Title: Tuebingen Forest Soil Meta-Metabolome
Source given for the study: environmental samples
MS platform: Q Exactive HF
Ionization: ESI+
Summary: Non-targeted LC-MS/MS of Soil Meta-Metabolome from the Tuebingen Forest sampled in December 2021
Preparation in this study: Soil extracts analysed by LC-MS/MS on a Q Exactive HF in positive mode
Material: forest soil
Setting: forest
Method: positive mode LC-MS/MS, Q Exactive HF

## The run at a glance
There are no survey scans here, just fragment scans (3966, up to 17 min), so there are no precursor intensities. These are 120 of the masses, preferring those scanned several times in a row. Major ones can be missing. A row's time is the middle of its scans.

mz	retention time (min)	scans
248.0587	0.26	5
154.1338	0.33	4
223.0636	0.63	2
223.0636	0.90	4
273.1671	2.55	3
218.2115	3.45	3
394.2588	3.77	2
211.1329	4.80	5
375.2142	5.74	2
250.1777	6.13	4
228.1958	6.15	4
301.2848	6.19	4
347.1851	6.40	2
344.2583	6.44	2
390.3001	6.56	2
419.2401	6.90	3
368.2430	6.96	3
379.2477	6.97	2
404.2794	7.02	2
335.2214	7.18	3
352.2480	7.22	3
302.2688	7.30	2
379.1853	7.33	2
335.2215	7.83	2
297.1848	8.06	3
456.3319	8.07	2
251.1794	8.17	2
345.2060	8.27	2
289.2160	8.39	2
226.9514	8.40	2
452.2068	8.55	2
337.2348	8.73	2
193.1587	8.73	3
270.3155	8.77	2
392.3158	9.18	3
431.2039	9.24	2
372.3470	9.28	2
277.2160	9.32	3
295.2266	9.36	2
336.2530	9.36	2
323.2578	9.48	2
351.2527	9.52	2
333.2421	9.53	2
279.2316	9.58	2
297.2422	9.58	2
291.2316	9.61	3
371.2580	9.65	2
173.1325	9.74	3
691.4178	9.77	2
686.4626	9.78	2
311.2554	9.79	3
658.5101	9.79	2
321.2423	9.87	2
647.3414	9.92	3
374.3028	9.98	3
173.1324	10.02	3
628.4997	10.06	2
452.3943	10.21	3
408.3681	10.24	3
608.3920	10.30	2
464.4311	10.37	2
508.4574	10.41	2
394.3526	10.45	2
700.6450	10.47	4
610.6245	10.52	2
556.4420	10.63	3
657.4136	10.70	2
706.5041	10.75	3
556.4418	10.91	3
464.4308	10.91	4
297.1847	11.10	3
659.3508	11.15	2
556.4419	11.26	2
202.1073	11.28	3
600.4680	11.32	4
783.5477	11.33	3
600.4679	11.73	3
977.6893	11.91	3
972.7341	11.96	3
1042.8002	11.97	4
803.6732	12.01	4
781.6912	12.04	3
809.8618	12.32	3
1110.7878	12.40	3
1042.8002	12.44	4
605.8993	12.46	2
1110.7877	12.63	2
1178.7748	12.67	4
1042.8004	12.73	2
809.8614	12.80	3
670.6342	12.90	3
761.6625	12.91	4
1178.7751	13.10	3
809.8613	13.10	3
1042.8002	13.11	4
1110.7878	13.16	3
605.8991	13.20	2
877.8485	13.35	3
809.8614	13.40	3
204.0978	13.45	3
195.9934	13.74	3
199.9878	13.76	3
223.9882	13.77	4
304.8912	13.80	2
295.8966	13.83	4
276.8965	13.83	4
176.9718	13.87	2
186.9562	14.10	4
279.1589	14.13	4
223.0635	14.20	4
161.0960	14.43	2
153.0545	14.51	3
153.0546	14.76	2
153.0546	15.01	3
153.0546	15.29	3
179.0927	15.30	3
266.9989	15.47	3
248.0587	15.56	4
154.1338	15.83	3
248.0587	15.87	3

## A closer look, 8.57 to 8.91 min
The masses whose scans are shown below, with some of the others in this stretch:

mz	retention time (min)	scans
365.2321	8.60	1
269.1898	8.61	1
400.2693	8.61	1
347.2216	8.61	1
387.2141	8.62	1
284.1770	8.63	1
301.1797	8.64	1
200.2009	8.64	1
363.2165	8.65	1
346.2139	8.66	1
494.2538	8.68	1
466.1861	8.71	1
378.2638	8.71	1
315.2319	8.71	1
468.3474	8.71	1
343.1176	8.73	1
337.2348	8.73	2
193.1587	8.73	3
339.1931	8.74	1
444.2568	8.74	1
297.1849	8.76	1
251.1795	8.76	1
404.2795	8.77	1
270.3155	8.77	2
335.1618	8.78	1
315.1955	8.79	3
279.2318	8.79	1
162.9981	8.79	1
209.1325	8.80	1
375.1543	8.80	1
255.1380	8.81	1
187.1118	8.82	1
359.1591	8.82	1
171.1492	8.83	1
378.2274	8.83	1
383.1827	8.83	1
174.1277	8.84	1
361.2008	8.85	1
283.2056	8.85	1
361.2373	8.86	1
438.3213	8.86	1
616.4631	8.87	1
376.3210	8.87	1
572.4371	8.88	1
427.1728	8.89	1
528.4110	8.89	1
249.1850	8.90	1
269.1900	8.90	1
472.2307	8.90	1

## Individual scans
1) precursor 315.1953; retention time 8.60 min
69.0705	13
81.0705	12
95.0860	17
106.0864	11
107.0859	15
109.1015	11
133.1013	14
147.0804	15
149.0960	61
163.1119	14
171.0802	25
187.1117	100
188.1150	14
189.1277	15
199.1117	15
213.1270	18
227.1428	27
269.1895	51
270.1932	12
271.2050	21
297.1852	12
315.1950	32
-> Ion C20H27O3+, likely [M+H]+ of C20H26O3; structure open.
Peaks:
- m/z 315.1950 C20H27O3+ (precursor)
- m/z 297.1852 C20H25O2+ (H2O lost)
- m/z 269.1895 C19H25O+ (CH2O2 lost)
- m/z 227.1428 C16H19O+ (C4H8O2 lost)
- m/z 213.1270 C15H17O+
- m/z 199.1117 C14H15O+
- m/z 189.1277 C13H17O+
- m/z 187.1117 C13H15O+
- m/z 171.0802 C12H11O+
- m/z 163.1119 C11H15O+
- m/z 149.0960 C10H13O+
- m/z 147.0804 C10H11O+
- m/z 133.1013 C10H13+
- m/z 109.1015 C8H13+
- m/z 107.0859 C8H11+
- m/z 95.0860 C7H11+
- m/z 81.0705 C6H9+
- m/z 69.0705 C5H9+
Possible structures for C20H26O3 [M+H]+ (probability):
- CC(C)c1ccc2c(c1)C(=O)CC1C(C)(C(=O)O)CCCC21C: 29%
- 12-Oxograndiflorenic acid, C=C1CC23CCC4C(C)(C(=O)O)CCCC4(C)C2=CC(=O)C1C3: 4%
- CC(C)c1ccc2c(c1)C(=O)CC1C(C)(C)CCCC21C(=O)O: 4%
- none of these: 63%

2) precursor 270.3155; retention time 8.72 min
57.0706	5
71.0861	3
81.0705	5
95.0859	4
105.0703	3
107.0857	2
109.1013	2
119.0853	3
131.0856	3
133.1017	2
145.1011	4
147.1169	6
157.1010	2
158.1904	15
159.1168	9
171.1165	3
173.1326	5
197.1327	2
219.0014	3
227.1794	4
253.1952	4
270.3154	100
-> Ion formula probably C18H40N+.

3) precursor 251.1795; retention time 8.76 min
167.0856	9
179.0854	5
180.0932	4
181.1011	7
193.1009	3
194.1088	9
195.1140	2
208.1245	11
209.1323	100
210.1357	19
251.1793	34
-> The ion is C19H23+.
Peaks:
- m/z 251.1793 C19H23+ (precursor)
- m/z 209.1323 C16H17+ (C3H6 lost)
- m/z 208.1245 C16H16+•
- m/z 181.1011 C14H13+ (C5H10 lost)
- m/z 179.0854 C14H11+ (C5H12 lost)
- m/z 167.0856 C13H11+ (C6H12 lost)

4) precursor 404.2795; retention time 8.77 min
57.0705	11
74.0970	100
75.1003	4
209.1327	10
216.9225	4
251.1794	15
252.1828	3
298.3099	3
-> The ion is C24H38NO4+. A better scan would help confirm this.
Peaks:
- m/z 209.1327 C16H17+
- m/z 74.0970 C4H12N+
- m/z 57.0705 C4H9+

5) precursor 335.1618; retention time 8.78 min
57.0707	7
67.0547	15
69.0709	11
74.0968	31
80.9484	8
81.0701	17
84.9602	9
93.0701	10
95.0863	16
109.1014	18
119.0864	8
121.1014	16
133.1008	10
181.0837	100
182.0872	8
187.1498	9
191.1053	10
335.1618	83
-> Ion formula probably C20H24NaO3+. Another ion of the same compound would help confirm this.
Peaks:
- m/z 335.1618 C20H24NaO3+ (precursor)
- m/z 191.1053 C10H16NaO2+
- m/z 181.0837 C8H14NaO3+
- m/z 133.1008 C10H13+
- m/z 121.1014 C9H13+
- m/z 119.0864 C9H11+
- m/z 109.1014 C8H13+
- m/z 95.0863 C7H11+
- m/z 93.0701 C7H9+
- m/z 81.0701 C6H9+
- m/z 69.0709 C5H9+
- m/z 67.0547 C5H7+
- m/z 57.0707 C4H9+

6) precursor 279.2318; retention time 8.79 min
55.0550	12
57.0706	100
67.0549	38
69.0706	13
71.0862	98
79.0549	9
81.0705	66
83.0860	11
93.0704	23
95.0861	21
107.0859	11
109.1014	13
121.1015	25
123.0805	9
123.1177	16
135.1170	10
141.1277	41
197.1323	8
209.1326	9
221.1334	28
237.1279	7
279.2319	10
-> The ion is C18H31O2+.
Peaks:
- m/z 279.2319 C18H31O2+ (precursor)
- m/z 141.1277 C9H17O+
- m/z 135.1170 C10H15+
- m/z 123.1177 C9H15+
- m/z 123.0805 C8H11O+
- m/z 121.1015 C9H13+
- m/z 109.1014 C8H13+
- m/z 107.0859 C8H11+
- m/z 95.0861 C7H11+
- m/z 93.0704 C7H9+
- m/z 83.0860 C6H11+
- m/z 81.0705 C6H9+
- m/z 79.0549 C6H7+
- m/z 71.0862 C5H11+
- m/z 69.0706 C5H9+
- m/z 67.0549 C5H7+
- m/z 57.0706 C4H9+
- m/z 55.0550 C4H7+

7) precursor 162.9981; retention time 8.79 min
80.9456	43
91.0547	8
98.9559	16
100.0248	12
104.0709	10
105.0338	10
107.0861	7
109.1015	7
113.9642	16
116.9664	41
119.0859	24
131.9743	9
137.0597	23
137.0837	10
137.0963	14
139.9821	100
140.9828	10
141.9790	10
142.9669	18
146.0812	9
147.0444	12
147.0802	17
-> Likely inorganic or metal-containing ion. A better scan would help confirm this.

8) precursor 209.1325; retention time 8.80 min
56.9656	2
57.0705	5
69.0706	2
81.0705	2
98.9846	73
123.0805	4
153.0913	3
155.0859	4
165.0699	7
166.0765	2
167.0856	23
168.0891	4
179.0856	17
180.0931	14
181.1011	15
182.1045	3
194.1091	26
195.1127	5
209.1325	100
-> The ion is C16H17+. Possibly formed in the source.
Peaks:
- m/z 209.1325 C16H17+ (precursor)
- m/z 194.1091 C15H14+•
- m/z 181.1011 C14H13+ (C2H4 lost)
- m/z 180.0931 C14H12+•
- m/z 179.0856 C14H11+ (C2H6 lost)
- m/z 167.0856 C13H11+ (C3H6 lost)
- m/z 165.0699 C13H9+ (C3H8 lost)
- m/z 155.0859 C12H11+ (C4H6 lost)
- m/z 57.0705 C4H9+

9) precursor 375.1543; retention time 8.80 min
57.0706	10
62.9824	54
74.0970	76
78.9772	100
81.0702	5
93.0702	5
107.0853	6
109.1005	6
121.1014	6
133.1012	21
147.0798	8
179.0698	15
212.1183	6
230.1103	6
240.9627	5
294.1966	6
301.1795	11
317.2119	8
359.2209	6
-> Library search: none. No formula scored well. By mass alone: 133.1012 C10H13+, 121.1014 C9H13+, 107.0853 C8H11+, 93.0702 C7H9+, 81.0702 C6H9+, 74.0970 C4H12N+.

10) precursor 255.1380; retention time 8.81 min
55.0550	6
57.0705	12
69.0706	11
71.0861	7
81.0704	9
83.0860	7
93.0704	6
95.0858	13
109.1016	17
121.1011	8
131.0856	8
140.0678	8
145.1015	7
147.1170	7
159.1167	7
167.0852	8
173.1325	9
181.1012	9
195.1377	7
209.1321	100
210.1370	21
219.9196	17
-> Ion C17H19O2+, likely [M+H]+ of C17H18O2; structure open.
Peaks:
- m/z 209.1321 C16H17+ (CH2O2 lost)
- m/z 181.1012 C14H13+ (C3H6O2 lost)
- m/z 173.1325 C13H17+ (C4H2O2 lost)
- m/z 167.0852 C13H11+ (C4H8O2 lost)
- m/z 159.1167 C12H15+ (C5H4O2 lost)
- m/z 147.1170 C11H15+
- m/z 145.1015 C11H13+
- m/z 131.0856 C10H11+
- m/z 121.1011 C9H13+
- m/z 109.1016 C8H13+
- m/z 95.0858 C7H11+
- m/z 93.0704 C7H9+
- m/z 83.0860 C6H11+
- m/z 81.0704 C6H9+
- m/z 71.0861 C5H11+
- m/z 69.0706 C5H9+
- m/z 57.0705 C4H9+
- m/z 55.0550 C4H7+

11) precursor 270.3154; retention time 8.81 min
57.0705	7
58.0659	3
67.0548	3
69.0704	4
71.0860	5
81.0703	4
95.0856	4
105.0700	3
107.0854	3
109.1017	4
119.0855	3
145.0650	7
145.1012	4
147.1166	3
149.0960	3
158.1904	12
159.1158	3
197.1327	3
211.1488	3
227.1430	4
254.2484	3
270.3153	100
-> Ion formula probably C18H40N+.

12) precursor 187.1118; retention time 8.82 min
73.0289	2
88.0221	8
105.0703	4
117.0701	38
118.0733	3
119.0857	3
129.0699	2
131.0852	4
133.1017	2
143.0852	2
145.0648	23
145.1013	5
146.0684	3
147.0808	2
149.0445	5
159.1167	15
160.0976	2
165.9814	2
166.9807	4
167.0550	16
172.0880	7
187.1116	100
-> Ion formula probably C13H15O+.
Peaks:
- m/z 187.1116 C13H15O+ (precursor)
- m/z 172.0880 C12H12O+•
- m/z 159.1167 C12H15+ (CO lost)
- m/z 147.0808 C10H11O+ (C3H4 lost)
- m/z 145.1013 C11H13+ (C2H2O lost)
- m/z 145.0648 C10H9O+ (C3H6 lost)
- m/z 143.0852 C11H11+ (C2H4O lost)
- m/z 133.1017 C10H13+ (C3H2O lost)
- m/z 131.0852 C10H11+ (C3H4O lost)
- m/z 129.0699 C10H9+ (C3H6O lost)
- m/z 119.0857 C9H11+ (C4H4O lost)
- m/z 117.0701 C9H9+ (C4H6O lost)
- m/z 105.0703 C8H9+ (C5H6O lost)

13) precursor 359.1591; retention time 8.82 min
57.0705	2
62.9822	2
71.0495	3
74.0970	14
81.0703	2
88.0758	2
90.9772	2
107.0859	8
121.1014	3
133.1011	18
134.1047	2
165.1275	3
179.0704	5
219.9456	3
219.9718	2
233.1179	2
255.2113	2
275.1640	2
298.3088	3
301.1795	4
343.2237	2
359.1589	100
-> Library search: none. Formula candidates: C19H23N2O5+, score 0.13. By mass alone: 165.1275 C11H17O+, 133.1011 C10H13+, 121.1014 C9H13+, 107.0859 C8H11+, 88.0758 C4H10NO+, 81.0703 C6H9+, 74.0970 C4H12N+, 71.0495 C4H7O+.

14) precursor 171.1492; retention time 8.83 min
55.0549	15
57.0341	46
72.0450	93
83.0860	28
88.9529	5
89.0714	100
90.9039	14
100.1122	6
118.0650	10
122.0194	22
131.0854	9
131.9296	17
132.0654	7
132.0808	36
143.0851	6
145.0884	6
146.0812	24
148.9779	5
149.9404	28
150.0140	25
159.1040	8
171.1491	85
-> Ion C9H19N2O+, likely [M+H]+ of C9H18N2O; structure open.
Peaks:
- m/z 171.1491 C9H19N2O+ (precursor)
- m/z 100.1122 C6H14N+ (C3H5NO lost)
- m/z 89.0714 C3H9N2O+ (C6H10 lost)
- m/z 83.0860 C6H11+ (C3H8N2O lost)
- m/z 72.0450 C3H6NO+ (C6H13N lost)
- m/z 57.0341 C3H5O+
- m/z 55.0549 C4H7+

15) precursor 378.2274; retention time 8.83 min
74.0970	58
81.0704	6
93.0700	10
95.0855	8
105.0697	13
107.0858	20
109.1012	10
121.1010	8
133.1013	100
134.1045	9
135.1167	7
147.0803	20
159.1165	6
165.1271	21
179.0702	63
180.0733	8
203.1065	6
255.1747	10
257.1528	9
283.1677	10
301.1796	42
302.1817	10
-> The ion is C21H32NO5+.
Peaks:
- m/z 301.1796 C19H25O3+ (C2H7NO2 lost)
- m/z 255.1747 C18H23O+
- m/z 203.1065 C13H15O2+
- m/z 179.0702 C10H11O3+
- m/z 165.1271 C11H17O+
- m/z 159.1165 C12H15+
- m/z 147.0803 C10H11O+
- m/z 135.1167 C10H15+
- m/z 133.1013 C10H13+
- m/z 121.1010 C9H13+
- m/z 109.1012 C8H13+
- m/z 107.0858 C8H11+
- m/z 105.0697 C8H9+
- m/z 95.0855 C7H11+
- m/z 93.0700 C7H9+
- m/z 81.0704 C6H9+

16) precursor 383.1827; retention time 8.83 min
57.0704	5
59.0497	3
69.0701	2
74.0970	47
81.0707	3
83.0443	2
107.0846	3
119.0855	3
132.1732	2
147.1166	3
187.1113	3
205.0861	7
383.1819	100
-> The ion is C21H28NaO5+. Another ion of the same compound would help confirm this.

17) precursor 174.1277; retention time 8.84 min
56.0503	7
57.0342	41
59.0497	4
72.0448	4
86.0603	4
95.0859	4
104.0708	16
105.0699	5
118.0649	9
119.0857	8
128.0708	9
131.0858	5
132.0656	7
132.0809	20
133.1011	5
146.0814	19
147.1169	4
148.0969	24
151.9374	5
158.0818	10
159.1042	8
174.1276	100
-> Ion formula probably C12H16N+.

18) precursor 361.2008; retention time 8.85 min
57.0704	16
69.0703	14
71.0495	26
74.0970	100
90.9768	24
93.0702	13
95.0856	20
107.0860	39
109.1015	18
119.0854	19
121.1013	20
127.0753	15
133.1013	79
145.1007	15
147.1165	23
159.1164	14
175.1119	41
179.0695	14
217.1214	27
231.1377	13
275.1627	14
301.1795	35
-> Ion C21H29O5+, likely [M+H]+ of C21H28O5; structure open.
Peaks:
- m/z 301.1795 C19H25O3+ (C2H4O2 lost)
- m/z 231.1377 C15H19O2+
- m/z 175.1119 C12H15O+
- m/z 159.1164 C12H15+
- m/z 147.1165 C11H15+
- m/z 145.1007 C11H13+
- m/z 133.1013 C10H13+
- m/z 127.0753 C7H11O2+
- m/z 121.1013 C9H13+
- m/z 119.0854 C9H11+
- m/z 109.1015 C8H13+
- m/z 107.0860 C8H11+
- m/z 95.0856 C7H11+
- m/z 93.0702 C7H9+
- m/z 71.0495 C4H7O+
- m/z 69.0703 C5H9+
- m/z 57.0704 C4H9+

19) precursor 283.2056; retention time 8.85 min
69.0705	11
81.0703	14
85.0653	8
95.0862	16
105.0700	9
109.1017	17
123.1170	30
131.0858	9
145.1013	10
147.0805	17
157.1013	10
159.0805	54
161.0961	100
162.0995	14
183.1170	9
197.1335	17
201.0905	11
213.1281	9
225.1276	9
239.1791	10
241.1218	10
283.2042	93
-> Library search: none. Formula candidates: C20H27O+, score 0.71. Under C20H27O+: fragment formulas: 239.1791 C18H23+, 225.1276 C16H17O+, 213.1281 C15H17O+, 197.1335 C15H17+, 183.1170 C14H15+, 161.0961 C11H13O+, 159.0805 C11H11O+, 157.1013 C12H13+, 147.0805 C10H11O+, 145.1013 C11H13+, 131.0858 C10H11+, 123.1170 C9H15+, 109.1017 C8H13+, 105.0700 C8H9+, 95.0862 C7H11+, 85.0653 C5H9O+, 81.0703 C6H9+, 69.0705 C5H9+.

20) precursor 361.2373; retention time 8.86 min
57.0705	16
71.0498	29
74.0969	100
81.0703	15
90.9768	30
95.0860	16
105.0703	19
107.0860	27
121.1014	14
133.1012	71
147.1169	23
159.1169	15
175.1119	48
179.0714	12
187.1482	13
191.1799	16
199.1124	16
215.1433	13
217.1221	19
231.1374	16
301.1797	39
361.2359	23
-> Ion formula probably C22H33O4+.
Peaks:
- m/z 361.2359 C22H33O4+ (precursor)
- m/z 301.1797 C19H25O3+ (C3H8O lost)
- m/z 231.1374 C15H19O2+
- m/z 217.1221 C14H17O2+
- m/z 215.1433 C15H19O+
- m/z 199.1124 C14H15O+
- m/z 191.1799 C14H23+
- m/z 187.1482 C14H19+
- m/z 179.0714 C10H11O3+
- m/z 175.1119 C12H15O+
- m/z 159.1169 C12H15+
- m/z 147.1169 C11H15+
- m/z 133.1012 C10H13+
- m/z 121.1014 C9H13+
- m/z 107.0860 C8H11+
- m/z 105.0703 C8H9+
- m/z 95.0860 C7H11+
- m/z 81.0703 C6H9+
- m/z 71.0498 C4H7O+
- m/z 57.0705 C4H9+

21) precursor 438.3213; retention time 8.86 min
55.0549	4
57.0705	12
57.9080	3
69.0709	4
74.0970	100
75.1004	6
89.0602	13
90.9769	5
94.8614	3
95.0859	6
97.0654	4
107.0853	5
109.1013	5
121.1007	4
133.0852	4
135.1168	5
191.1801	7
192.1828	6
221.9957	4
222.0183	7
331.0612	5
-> Ion formula probably C25H44NO5+. Another ion of the same compound would help confirm this.
Peaks:
- m/z 191.1801 C14H23+
- m/z 135.1168 C10H15+
- m/z 121.1007 C9H13+
- m/z 109.1013 C8H13+
- m/z 107.0853 C8H11+
- m/z 97.0654 C6H9O+
- m/z 95.0859 C7H11+
- m/z 74.0970 C4H12N+
- m/z 57.0705 C4H9+

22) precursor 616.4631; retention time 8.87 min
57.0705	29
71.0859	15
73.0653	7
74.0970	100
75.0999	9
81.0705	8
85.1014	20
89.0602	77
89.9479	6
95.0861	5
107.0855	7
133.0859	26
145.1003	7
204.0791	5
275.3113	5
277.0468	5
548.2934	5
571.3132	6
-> Ion formula probably C30H66NO11+.
Peaks:
- m/z 133.0859 C6H13O3+
- m/z 107.0855 C8H11+
- m/z 95.0861 C7H11+
- m/z 89.0602 C4H9O2+
- m/z 85.1014 C6H13+
- m/z 81.0705 C6H9+
- m/z 73.0653 C4H9O+
- m/z 71.0859 C5H11+
- m/z 57.0705 C4H9+

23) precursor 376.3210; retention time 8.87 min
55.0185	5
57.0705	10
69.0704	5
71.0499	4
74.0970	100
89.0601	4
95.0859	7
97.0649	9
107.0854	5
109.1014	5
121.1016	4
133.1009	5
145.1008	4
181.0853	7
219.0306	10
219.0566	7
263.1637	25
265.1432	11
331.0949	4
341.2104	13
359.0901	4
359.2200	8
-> Ion formula probably C24H42NO2+.
Peaks:
- m/z 145.1008 C11H13+
- m/z 133.1009 C10H13+
- m/z 121.1016 C9H13+
- m/z 109.1014 C8H13+
- m/z 107.0854 C8H11+
- m/z 97.0649 C6H9O+
- m/z 95.0859 C7H11+
- m/z 74.0970 C4H12N+
- m/z 71.0499 C4H7O+
- m/z 69.0704 C5H9+
- m/z 57.0705 C4H9+
- m/z 55.0185 C3H3O+

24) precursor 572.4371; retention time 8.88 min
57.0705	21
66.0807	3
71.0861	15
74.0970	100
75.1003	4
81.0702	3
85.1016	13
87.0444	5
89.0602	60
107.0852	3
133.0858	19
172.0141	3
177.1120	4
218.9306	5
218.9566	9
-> The ion is C28H62NO10+.
Peaks:
- m/z 177.1120 C8H17O4+
- m/z 133.0858 C6H13O3+
- m/z 89.0602 C4H9O2+
- m/z 87.0444 C4H7O2+
- m/z 85.1016 C6H13+
- m/z 71.0861 C5H11+
- m/z 57.0705 C4H9+

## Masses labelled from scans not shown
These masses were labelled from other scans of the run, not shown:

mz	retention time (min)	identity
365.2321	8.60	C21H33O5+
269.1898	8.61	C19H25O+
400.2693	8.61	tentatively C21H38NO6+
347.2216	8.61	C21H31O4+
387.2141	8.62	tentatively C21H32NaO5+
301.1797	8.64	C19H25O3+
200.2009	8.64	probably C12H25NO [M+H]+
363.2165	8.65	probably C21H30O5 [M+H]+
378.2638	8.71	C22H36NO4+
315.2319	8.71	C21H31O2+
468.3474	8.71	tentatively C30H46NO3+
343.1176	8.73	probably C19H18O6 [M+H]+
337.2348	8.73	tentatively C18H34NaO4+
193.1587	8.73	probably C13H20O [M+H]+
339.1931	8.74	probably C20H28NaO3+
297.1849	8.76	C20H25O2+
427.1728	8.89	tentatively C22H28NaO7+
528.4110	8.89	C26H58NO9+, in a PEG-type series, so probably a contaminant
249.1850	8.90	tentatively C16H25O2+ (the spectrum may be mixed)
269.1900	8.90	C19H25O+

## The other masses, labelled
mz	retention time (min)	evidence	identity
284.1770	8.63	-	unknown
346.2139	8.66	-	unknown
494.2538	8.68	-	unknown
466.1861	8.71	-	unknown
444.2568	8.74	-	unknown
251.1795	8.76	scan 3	C19H23+
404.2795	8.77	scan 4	probably C24H38NO4+
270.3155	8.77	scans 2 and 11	tentatively C18H40N+
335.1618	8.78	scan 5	tentatively C20H24NaO3+
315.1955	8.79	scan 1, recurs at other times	probably C20H26O3 [M+H]+ (perhaps background, or a peak's tail)
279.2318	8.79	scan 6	C18H31O2+
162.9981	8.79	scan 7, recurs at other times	probably an inorganic or metal-containing ion (perhaps background, or a peak's tail)
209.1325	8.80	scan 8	probably C16H17+
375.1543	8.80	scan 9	unknown
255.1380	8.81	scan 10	probably C17H18O2 [M+H]+
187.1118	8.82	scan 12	tentatively C13H15O+
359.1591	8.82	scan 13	unknown
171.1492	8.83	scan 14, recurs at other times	probably C9H18N2O [M+H]+ (perhaps background, or a peak's tail)
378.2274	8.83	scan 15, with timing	probably [M+NH4]+ of the molecule that gives 361.2008 (C21H28O5)
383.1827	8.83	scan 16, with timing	probably [M+Na]+ of the molecule that gives 361.2008 (C21H28O5)
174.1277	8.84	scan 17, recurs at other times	tentatively C12H16N+ (perhaps background, or a peak's tail)
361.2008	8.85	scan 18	probably C21H28O5 [M+H]+
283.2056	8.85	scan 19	unknown
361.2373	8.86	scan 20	tentatively C22H33O4+
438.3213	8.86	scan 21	tentatively C25H44NO5+
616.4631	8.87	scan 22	tentatively C30H66NO11+, in a PEG-type series, so probably a contaminant
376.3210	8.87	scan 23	tentatively C24H42NO2+
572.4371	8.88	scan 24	C28H62NO10+, in a PEG-type series, so probably a contaminant
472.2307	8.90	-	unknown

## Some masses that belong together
- At 8.85 min, 3 masses probably come from one molecule, C21H28O5: 361.2008 [M+H]+, 383.1827 [M+Na]+ and 378.2274 [M+NH4]+.